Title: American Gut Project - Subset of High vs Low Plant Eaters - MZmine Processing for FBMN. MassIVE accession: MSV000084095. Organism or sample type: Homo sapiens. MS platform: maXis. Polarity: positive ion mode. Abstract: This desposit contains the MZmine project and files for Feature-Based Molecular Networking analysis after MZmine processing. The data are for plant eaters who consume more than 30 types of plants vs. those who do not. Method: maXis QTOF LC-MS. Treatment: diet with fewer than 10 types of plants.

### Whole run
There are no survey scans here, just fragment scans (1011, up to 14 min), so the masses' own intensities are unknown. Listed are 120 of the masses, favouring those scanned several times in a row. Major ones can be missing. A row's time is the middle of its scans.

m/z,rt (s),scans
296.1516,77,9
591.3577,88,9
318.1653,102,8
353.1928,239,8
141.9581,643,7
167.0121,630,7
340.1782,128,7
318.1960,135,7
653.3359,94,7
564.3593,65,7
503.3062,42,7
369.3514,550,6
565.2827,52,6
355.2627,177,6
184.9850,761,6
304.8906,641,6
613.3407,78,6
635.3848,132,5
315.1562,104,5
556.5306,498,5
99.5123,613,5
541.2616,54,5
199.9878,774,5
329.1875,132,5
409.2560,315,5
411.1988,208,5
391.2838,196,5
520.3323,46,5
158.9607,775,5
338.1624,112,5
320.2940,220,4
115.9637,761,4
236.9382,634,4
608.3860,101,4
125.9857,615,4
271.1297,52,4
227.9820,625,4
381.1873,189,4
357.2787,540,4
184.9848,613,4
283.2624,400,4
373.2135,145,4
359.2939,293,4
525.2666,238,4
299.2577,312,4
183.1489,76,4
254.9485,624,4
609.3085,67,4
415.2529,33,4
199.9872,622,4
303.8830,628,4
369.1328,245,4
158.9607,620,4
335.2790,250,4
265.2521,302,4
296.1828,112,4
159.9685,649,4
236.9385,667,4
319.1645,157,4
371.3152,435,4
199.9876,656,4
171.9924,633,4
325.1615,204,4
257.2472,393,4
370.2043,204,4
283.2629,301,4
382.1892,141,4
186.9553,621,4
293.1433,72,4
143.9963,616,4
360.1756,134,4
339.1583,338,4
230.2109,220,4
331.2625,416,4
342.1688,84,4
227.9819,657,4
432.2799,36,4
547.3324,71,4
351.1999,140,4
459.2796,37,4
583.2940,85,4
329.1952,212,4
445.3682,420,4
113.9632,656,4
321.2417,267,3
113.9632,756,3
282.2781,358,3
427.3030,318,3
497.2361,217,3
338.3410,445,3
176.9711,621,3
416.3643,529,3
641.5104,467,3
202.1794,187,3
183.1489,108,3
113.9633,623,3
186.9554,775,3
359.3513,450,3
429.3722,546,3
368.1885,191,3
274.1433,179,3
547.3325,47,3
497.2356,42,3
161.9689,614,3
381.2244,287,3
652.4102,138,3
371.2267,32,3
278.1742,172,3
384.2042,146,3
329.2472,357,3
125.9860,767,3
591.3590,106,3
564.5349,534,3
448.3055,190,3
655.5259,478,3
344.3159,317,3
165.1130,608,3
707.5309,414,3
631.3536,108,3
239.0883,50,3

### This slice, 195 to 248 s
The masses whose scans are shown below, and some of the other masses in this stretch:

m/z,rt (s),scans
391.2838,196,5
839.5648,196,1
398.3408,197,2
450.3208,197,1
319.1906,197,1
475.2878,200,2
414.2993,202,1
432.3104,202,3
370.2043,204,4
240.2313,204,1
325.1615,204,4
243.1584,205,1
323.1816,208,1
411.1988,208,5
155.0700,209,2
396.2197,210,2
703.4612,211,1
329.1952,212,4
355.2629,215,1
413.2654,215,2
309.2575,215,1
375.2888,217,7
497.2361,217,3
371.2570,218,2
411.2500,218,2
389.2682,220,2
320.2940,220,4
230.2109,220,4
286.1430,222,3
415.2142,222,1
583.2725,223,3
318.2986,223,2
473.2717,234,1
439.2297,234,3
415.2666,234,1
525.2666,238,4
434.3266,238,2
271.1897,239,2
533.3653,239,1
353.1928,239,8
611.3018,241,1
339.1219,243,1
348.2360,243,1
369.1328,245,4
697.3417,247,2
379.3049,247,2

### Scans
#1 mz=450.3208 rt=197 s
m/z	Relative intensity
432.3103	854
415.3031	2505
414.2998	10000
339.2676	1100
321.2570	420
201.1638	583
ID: Formula C26H43NO5, ion [M+H]+. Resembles Glycoursodeoxycholic acid (CC(CCC(=O)NCC(=O)O)C1CCC2C3C(O)CC4CC(O)CCC4(C)C3CCC12C) but not peak for peak; possibly an isomer. The isomer glycodeoxycholic acid (CC(CCC(=O)NCC(=O)O)C1CCC2C3CCC4CC(O)CCC4(C)C3CC(O)C12C) fits about as well. (Lipids and lipid-like molecules / Steroids and steroid derivatives)

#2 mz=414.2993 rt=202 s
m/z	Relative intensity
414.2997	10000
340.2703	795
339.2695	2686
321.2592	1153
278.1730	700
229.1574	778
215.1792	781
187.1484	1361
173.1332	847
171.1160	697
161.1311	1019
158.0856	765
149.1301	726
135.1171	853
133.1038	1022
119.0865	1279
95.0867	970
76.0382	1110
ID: Appears at about the same time as scan 1, and the two masses fit one molecule, C26H43NO5, as [M+H]+ there and [M+H-2H2O]+ here. That would make the ion C26H40NO3+.

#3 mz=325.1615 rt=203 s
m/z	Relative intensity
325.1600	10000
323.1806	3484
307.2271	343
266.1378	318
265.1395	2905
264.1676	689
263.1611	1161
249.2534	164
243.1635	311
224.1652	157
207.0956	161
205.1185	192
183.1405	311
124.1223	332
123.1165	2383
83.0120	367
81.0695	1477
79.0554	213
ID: Neutral losses: C2H4O2 to 265.1395. Likely formula C15H26O6 ([M+Na]+, ion C15H26NaO6+). (p = 0.96).
Chance of each structure for C15H26O6 [M+Na]+:
2,2-bis(acetyloxymethyl)heptyl acetate, CCCCCC(COC(C)=O)(COC(C)=O)COC(C)=O 8%
(3,6-diacetyloxy-2,4-dimethylheptyl) acetate, CC(=O)OCC(C)C(OC(C)=O)C(C)CC(C)OC(C)=O 8%
other 84%

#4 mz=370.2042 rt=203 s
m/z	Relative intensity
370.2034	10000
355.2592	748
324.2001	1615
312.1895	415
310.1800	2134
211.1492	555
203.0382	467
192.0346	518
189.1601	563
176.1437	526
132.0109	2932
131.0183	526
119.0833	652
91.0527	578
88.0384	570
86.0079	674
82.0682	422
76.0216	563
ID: Best ion formula, uncertain: C19H32NO4S+. A better scan would help confirm this.

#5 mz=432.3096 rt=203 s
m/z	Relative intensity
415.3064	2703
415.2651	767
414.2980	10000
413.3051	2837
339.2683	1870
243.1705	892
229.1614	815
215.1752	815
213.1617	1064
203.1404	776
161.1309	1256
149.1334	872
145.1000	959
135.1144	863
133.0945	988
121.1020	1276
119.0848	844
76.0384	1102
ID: Ion formula C26H42NO4+; adduct and structure open. (p = 1.00)

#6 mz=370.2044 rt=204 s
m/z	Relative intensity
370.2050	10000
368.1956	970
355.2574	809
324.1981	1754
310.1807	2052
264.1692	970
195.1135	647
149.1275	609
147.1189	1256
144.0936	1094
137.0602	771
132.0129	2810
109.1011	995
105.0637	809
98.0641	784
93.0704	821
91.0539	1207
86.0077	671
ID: Neutral losses: CH2O2 to 324.1981. Best ion formula, uncertain: C19H32NO4S+. A better scan would help confirm this.

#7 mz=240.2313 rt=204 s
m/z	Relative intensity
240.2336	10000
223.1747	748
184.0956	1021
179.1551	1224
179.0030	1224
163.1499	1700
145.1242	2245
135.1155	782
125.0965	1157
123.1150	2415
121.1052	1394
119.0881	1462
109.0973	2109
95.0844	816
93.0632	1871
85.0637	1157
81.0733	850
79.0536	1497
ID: By mass alone: 95.0844 C7H11+. Formula: undetermined. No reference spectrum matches.

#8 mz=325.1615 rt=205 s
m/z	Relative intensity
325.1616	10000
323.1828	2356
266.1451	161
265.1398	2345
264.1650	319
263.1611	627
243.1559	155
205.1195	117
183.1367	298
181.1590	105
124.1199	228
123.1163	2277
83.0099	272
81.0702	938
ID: Neutral losses: C2H4O2 to 265.1398. Fragment formulas: 265.1398 C13H22NaO4+, 123.1163 C9H15+, 81.0702 C6H9+. Likely formula C15H26O6 ([M+Na]+, ion C15H26NaO6+). (p = 0.99).
Chance of each structure for C15H26O6 [M+Na]+:
2,2-bis(acetyloxymethyl)heptyl acetate, CCCCCC(COC(C)=O)(COC(C)=O)COC(C)=O 8%
(3,6-diacetyloxy-2,4-dimethylheptyl) acetate, CC(=O)OCC(C)C(OC(C)=O)C(C)CC(C)OC(C)=O 8%
other 84%

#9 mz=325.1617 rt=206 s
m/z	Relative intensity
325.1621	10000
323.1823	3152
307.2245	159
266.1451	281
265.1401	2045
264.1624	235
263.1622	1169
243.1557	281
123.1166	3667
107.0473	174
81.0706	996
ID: Neutral losses: C2H4O2 to 265.1401. Best ion formula, uncertain: C15H26NaO6+. A better scan would help confirm this. (p = 0.78)

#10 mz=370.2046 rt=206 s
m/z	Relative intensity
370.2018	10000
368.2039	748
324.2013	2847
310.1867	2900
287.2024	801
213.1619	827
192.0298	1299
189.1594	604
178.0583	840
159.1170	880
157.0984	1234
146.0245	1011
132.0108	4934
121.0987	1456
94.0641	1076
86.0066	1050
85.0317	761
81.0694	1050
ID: Best ion formula, uncertain: C19H32NO4S+. A better scan would help confirm this.

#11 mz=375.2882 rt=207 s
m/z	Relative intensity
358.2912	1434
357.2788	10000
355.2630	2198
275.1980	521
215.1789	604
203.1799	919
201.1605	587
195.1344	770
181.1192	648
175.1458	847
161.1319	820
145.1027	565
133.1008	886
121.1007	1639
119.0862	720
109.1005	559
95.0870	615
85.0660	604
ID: Ion formula C24H39O3+; adduct and structure open. (p = 1.00) Likely class: Steroids and steroid derivatives.

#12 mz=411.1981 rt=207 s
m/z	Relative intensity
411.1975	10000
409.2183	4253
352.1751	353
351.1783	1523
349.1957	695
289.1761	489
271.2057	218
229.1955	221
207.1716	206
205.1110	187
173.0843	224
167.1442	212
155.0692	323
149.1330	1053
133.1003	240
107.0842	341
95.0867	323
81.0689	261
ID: Likely formula C19H32O8 ([M+Na]+, ion C19H32NaO8+).

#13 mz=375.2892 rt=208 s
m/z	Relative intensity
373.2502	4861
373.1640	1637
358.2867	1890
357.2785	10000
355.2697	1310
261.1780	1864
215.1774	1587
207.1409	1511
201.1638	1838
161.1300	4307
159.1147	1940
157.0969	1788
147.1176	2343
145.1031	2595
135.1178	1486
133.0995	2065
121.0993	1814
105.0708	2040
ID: Neutral losses: H2O to 357.2785. Ion formula C24H39O3+; adduct and structure open. Much of the strong signal is not assigned to this ion.

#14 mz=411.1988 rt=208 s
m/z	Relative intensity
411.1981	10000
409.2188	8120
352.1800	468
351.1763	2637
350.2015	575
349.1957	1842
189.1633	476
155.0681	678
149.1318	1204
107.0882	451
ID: Neutral losses: C2H4O2 to 351.1763. Ion formula C19H32NaO8+; adduct and structure open. A better scan would help confirm this.

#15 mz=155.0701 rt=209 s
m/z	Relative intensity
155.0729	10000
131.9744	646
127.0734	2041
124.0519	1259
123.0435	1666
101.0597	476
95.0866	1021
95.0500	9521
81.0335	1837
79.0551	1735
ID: Neutral losses: CH4O to 123.0435. By mass alone: 123.0435 C7H7O2+, 101.0597 C5H9O2+, 81.0335 C5H5O+. Formula: undetermined. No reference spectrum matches.

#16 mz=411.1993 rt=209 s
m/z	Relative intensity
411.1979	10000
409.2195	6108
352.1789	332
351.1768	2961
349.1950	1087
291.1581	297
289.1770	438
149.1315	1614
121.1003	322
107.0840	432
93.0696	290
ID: Neutral losses: C2H4O2 to 351.1768. Ion formula C19H32NaO8+; adduct and structure open. A better scan would help confirm this.

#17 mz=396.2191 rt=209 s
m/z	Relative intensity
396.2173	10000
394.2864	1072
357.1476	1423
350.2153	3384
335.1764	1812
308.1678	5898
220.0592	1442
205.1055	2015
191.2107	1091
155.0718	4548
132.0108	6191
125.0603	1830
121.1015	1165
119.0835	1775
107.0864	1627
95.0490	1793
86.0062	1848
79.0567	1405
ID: By mass alone: 95.0490 C6H7O+. Formula: undetermined. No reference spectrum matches.

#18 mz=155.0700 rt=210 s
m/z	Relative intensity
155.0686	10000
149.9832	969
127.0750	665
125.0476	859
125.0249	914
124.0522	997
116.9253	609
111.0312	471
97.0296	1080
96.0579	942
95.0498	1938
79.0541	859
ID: Neutral losses: CO to 127.0750, C2H4O2 to 95.0498. Assigned ions: 127.0750 C7H11O2+, 79.0541 C6H7+. Likely formula C8H10O3 ([M+H]+, ion C8H11O3+).

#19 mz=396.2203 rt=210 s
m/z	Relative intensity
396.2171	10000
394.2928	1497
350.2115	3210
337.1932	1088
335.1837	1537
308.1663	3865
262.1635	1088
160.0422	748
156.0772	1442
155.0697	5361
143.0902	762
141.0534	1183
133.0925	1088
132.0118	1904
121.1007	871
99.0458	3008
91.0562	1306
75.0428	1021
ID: By mass alone: 155.0697 C8H11O3+, 121.1007 C9H13+. Formula: undetermined. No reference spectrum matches.

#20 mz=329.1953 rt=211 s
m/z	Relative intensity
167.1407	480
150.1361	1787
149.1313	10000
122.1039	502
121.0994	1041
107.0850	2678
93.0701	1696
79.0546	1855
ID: Neutral losses: C6H12O6 to 149.1313. Likely formula C17H28O6 ([M+H]+, ion C17H29O6+). A better scan would help confirm this. (p = 0.88)

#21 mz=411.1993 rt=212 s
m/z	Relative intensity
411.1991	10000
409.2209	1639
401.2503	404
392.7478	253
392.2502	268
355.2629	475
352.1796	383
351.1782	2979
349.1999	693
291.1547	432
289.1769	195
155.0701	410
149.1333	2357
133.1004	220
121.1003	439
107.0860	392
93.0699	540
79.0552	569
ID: Neutral losses: C2H4O2 to 351.1782. Ion formula C19H32NaO8+; adduct and structure open. A better scan would help confirm this.

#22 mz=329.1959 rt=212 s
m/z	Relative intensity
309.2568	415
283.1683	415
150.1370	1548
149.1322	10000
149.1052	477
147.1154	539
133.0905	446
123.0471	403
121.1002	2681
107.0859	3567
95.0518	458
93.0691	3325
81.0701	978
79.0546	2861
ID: Neutral losses: C6H12O6 to 149.1322. Likely formula C17H28O6 ([M+H]+, ion C17H29O6+). A better scan would help confirm this. (p = 0.88)

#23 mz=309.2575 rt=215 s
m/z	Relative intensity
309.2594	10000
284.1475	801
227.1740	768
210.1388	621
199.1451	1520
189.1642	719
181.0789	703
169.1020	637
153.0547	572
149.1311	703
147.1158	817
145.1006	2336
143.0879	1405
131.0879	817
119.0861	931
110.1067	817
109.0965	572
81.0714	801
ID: By mass alone: 147.1158 C11H15+, 145.1006 C11H13+. Formula: undetermined. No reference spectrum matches.

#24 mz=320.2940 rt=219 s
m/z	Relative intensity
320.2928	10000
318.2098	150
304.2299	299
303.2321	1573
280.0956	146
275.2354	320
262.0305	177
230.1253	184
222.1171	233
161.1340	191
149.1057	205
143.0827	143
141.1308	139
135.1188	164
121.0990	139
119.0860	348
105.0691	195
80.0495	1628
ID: Neutral losses: C2H7N to 275.2354. Best ion formula, uncertain: C21H38NO+.

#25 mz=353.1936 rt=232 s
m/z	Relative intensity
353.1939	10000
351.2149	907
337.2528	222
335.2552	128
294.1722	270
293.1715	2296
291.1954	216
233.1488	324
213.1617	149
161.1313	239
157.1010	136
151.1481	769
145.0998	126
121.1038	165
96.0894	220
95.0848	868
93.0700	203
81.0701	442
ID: Assigned ions: 293.1715 C15H26NaO4+, 151.1481 C11H19+, 95.0848 C7H11+. Likely formula C17H30O6 ([M+Na]+, ion C17H30NaO6+). (p = 0.95).
Chance of each structure for C17H30O6 [M+Na]+:
(3,7-diacetyloxy-2,8-dimethylnonan-5-yl) acetate, CC(=O)OC(CC(OC(C)=O)C(C)C)CC(OC(C)=O)C(C)C 11%
2,2-bis(acetyloxymethyl)nonyl acetate, CCCCCCCC(COC(C)=O)(COC(C)=O)COC(C)=O 11%
other 78%

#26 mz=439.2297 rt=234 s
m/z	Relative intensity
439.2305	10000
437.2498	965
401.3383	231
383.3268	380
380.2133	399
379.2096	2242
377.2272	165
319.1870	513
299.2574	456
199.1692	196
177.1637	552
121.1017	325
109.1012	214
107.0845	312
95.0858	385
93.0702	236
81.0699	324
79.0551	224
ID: Fragments: 379.2096 C21H31O6+, 319.1870 C17H28NaO4+, 299.2574 C18H35O3+, 177.1637 C13H21+. Likely formula C21H36O8 ([M+Na]+, ion C21H36NaO8+). (p = 0.96)

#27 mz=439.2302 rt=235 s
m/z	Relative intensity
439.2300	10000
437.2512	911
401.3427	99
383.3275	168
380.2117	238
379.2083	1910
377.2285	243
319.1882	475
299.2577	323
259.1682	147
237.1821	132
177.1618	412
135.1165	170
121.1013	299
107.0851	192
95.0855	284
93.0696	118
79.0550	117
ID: Likely formula C21H36O8 ([M+Na]+, ion C21H36NaO8+). (p = 0.98) Likely class: Carboxylic acids and derivatives.

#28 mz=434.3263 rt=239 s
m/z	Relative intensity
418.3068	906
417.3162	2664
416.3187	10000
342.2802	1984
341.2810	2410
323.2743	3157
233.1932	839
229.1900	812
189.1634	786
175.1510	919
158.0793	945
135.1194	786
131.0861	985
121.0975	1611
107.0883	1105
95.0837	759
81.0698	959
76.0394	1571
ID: Ion formula C26H44NO4+; adduct and structure open.

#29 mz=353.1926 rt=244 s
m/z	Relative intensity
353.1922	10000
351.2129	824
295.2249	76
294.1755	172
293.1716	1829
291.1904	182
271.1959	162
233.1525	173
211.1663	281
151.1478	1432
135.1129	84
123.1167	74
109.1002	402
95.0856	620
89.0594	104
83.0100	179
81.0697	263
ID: Assigned ions: 293.1716 C15H26NaO4+, 151.1478 C11H19+, 109.1002 C8H13+, 95.0856 C7H11+. Likely formula C17H30O6 ([M+Na]+, ion C17H30NaO6+). (p = 0.98).
Chance of each structure for C17H30O6 [M+Na]+:
(3,7-diacetyloxy-2,8-dimethylnonan-5-yl) acetate, CC(=O)OC(CC(OC(C)=O)C(C)C)CC(OC(C)=O)C(C)C 11%
2,2-bis(acetyloxymethyl)nonyl acetate, CCCCCCCC(COC(C)=O)(COC(C)=O)COC(C)=O 11%
other 78%

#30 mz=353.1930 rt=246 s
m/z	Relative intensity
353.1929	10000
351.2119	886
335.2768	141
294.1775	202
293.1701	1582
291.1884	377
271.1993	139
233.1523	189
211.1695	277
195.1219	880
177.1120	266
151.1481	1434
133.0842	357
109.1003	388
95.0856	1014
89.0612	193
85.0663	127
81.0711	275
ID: Likely formula C17H30O6 ([M+Na]+, ion C17H30NaO6+). (p = 0.96).
Chance of each structure for C17H30O6 [M+Na]+:
CCCCCCCCC(OC(C)=O)C(COC(C)=O)OC(C)=O (in silico) 5%
2,2-bis(acetyloxymethyl)nonyl acetate, CCCCCCCC(COC(C)=O)(COC(C)=O)COC(C)=O 5%
other 90%

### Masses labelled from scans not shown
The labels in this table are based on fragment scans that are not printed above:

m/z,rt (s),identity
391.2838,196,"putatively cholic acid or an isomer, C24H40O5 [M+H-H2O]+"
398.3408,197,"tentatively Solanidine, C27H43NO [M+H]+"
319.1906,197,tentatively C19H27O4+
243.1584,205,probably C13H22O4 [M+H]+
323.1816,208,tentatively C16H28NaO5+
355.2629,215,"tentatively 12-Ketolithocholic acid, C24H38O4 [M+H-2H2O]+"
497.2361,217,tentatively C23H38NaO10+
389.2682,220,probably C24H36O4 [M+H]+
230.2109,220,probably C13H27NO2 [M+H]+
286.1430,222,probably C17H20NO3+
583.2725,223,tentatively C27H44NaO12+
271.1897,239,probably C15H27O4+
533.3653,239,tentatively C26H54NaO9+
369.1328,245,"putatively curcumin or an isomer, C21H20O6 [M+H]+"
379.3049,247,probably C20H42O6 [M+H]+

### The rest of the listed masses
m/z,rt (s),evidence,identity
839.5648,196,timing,probably [2M+Na]+ of the molecule that gives 391.2838 (putatively cholic acid or an isomer)
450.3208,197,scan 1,"tentatively Glycoursodeoxycholic acid or an isomer, C26H43NO5 [M+H]+"
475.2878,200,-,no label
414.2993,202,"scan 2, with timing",probably [M+H-2H2O]+ of the molecule that gives 450.3208 (tentatively Glycoursodeoxycholic acid or an isomer)
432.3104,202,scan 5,C26H42NO4+
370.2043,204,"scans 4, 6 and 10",tentatively C19H32NO4S+
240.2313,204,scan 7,no label
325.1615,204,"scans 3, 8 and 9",probably C15H26O6 [M+Na]+
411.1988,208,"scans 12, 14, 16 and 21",probably C19H32O8 [M+Na]+
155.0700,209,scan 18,probably C8H10O3 [M+H]+
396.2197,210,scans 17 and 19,no label
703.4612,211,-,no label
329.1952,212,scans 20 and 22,probably C17H28O6 [M+H]+
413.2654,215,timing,probably [M+Na]+ of the molecule that gives 355.2629 (tentatively 12-Ketolithocholic acid)
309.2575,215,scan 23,no label
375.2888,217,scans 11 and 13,C24H39O3+
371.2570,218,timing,probably [M+H-H2O]+ of the molecule that gives 389.2682 (C24H36O4)
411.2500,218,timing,probably [M+Na]+ of the molecule that gives 389.2682 (C24H36O4)
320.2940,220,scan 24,tentatively C21H38NO+
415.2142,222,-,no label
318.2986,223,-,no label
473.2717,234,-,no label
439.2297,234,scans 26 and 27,probably C21H36O8 [M+Na]+
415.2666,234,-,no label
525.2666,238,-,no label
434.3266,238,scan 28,probably C26H44NO4+
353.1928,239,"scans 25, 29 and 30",probably C17H30O6 [M+Na]+
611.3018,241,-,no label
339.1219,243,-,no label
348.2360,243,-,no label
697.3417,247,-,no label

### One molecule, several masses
- At 196 s, 2 masses probably come from one molecule, putatively cholic acid or an isomer (C24H40O5): 391.2838 [M+H-H2O]+ and 839.5648 [2M+Na]+.
- At 197 s, 2 masses probably come from one molecule, tentatively Glycoursodeoxycholic acid or an isomer (C26H43NO5): 450.3208 [M+H]+ and 414.2993 [M+H-2H2O]+.
- At 215 s, 2 masses probably come from one molecule, tentatively 12-Ketolithocholic acid (C24H38O4): 355.2629 [M+H-2H2O]+ and 413.2654 [M+Na]+.
- At 220 s, 3 masses probably come from one molecule, C24H36O4: 389.2682 [M+H]+, 411.2500 [M+Na]+ and 371.2570 [M+H-H2O]+.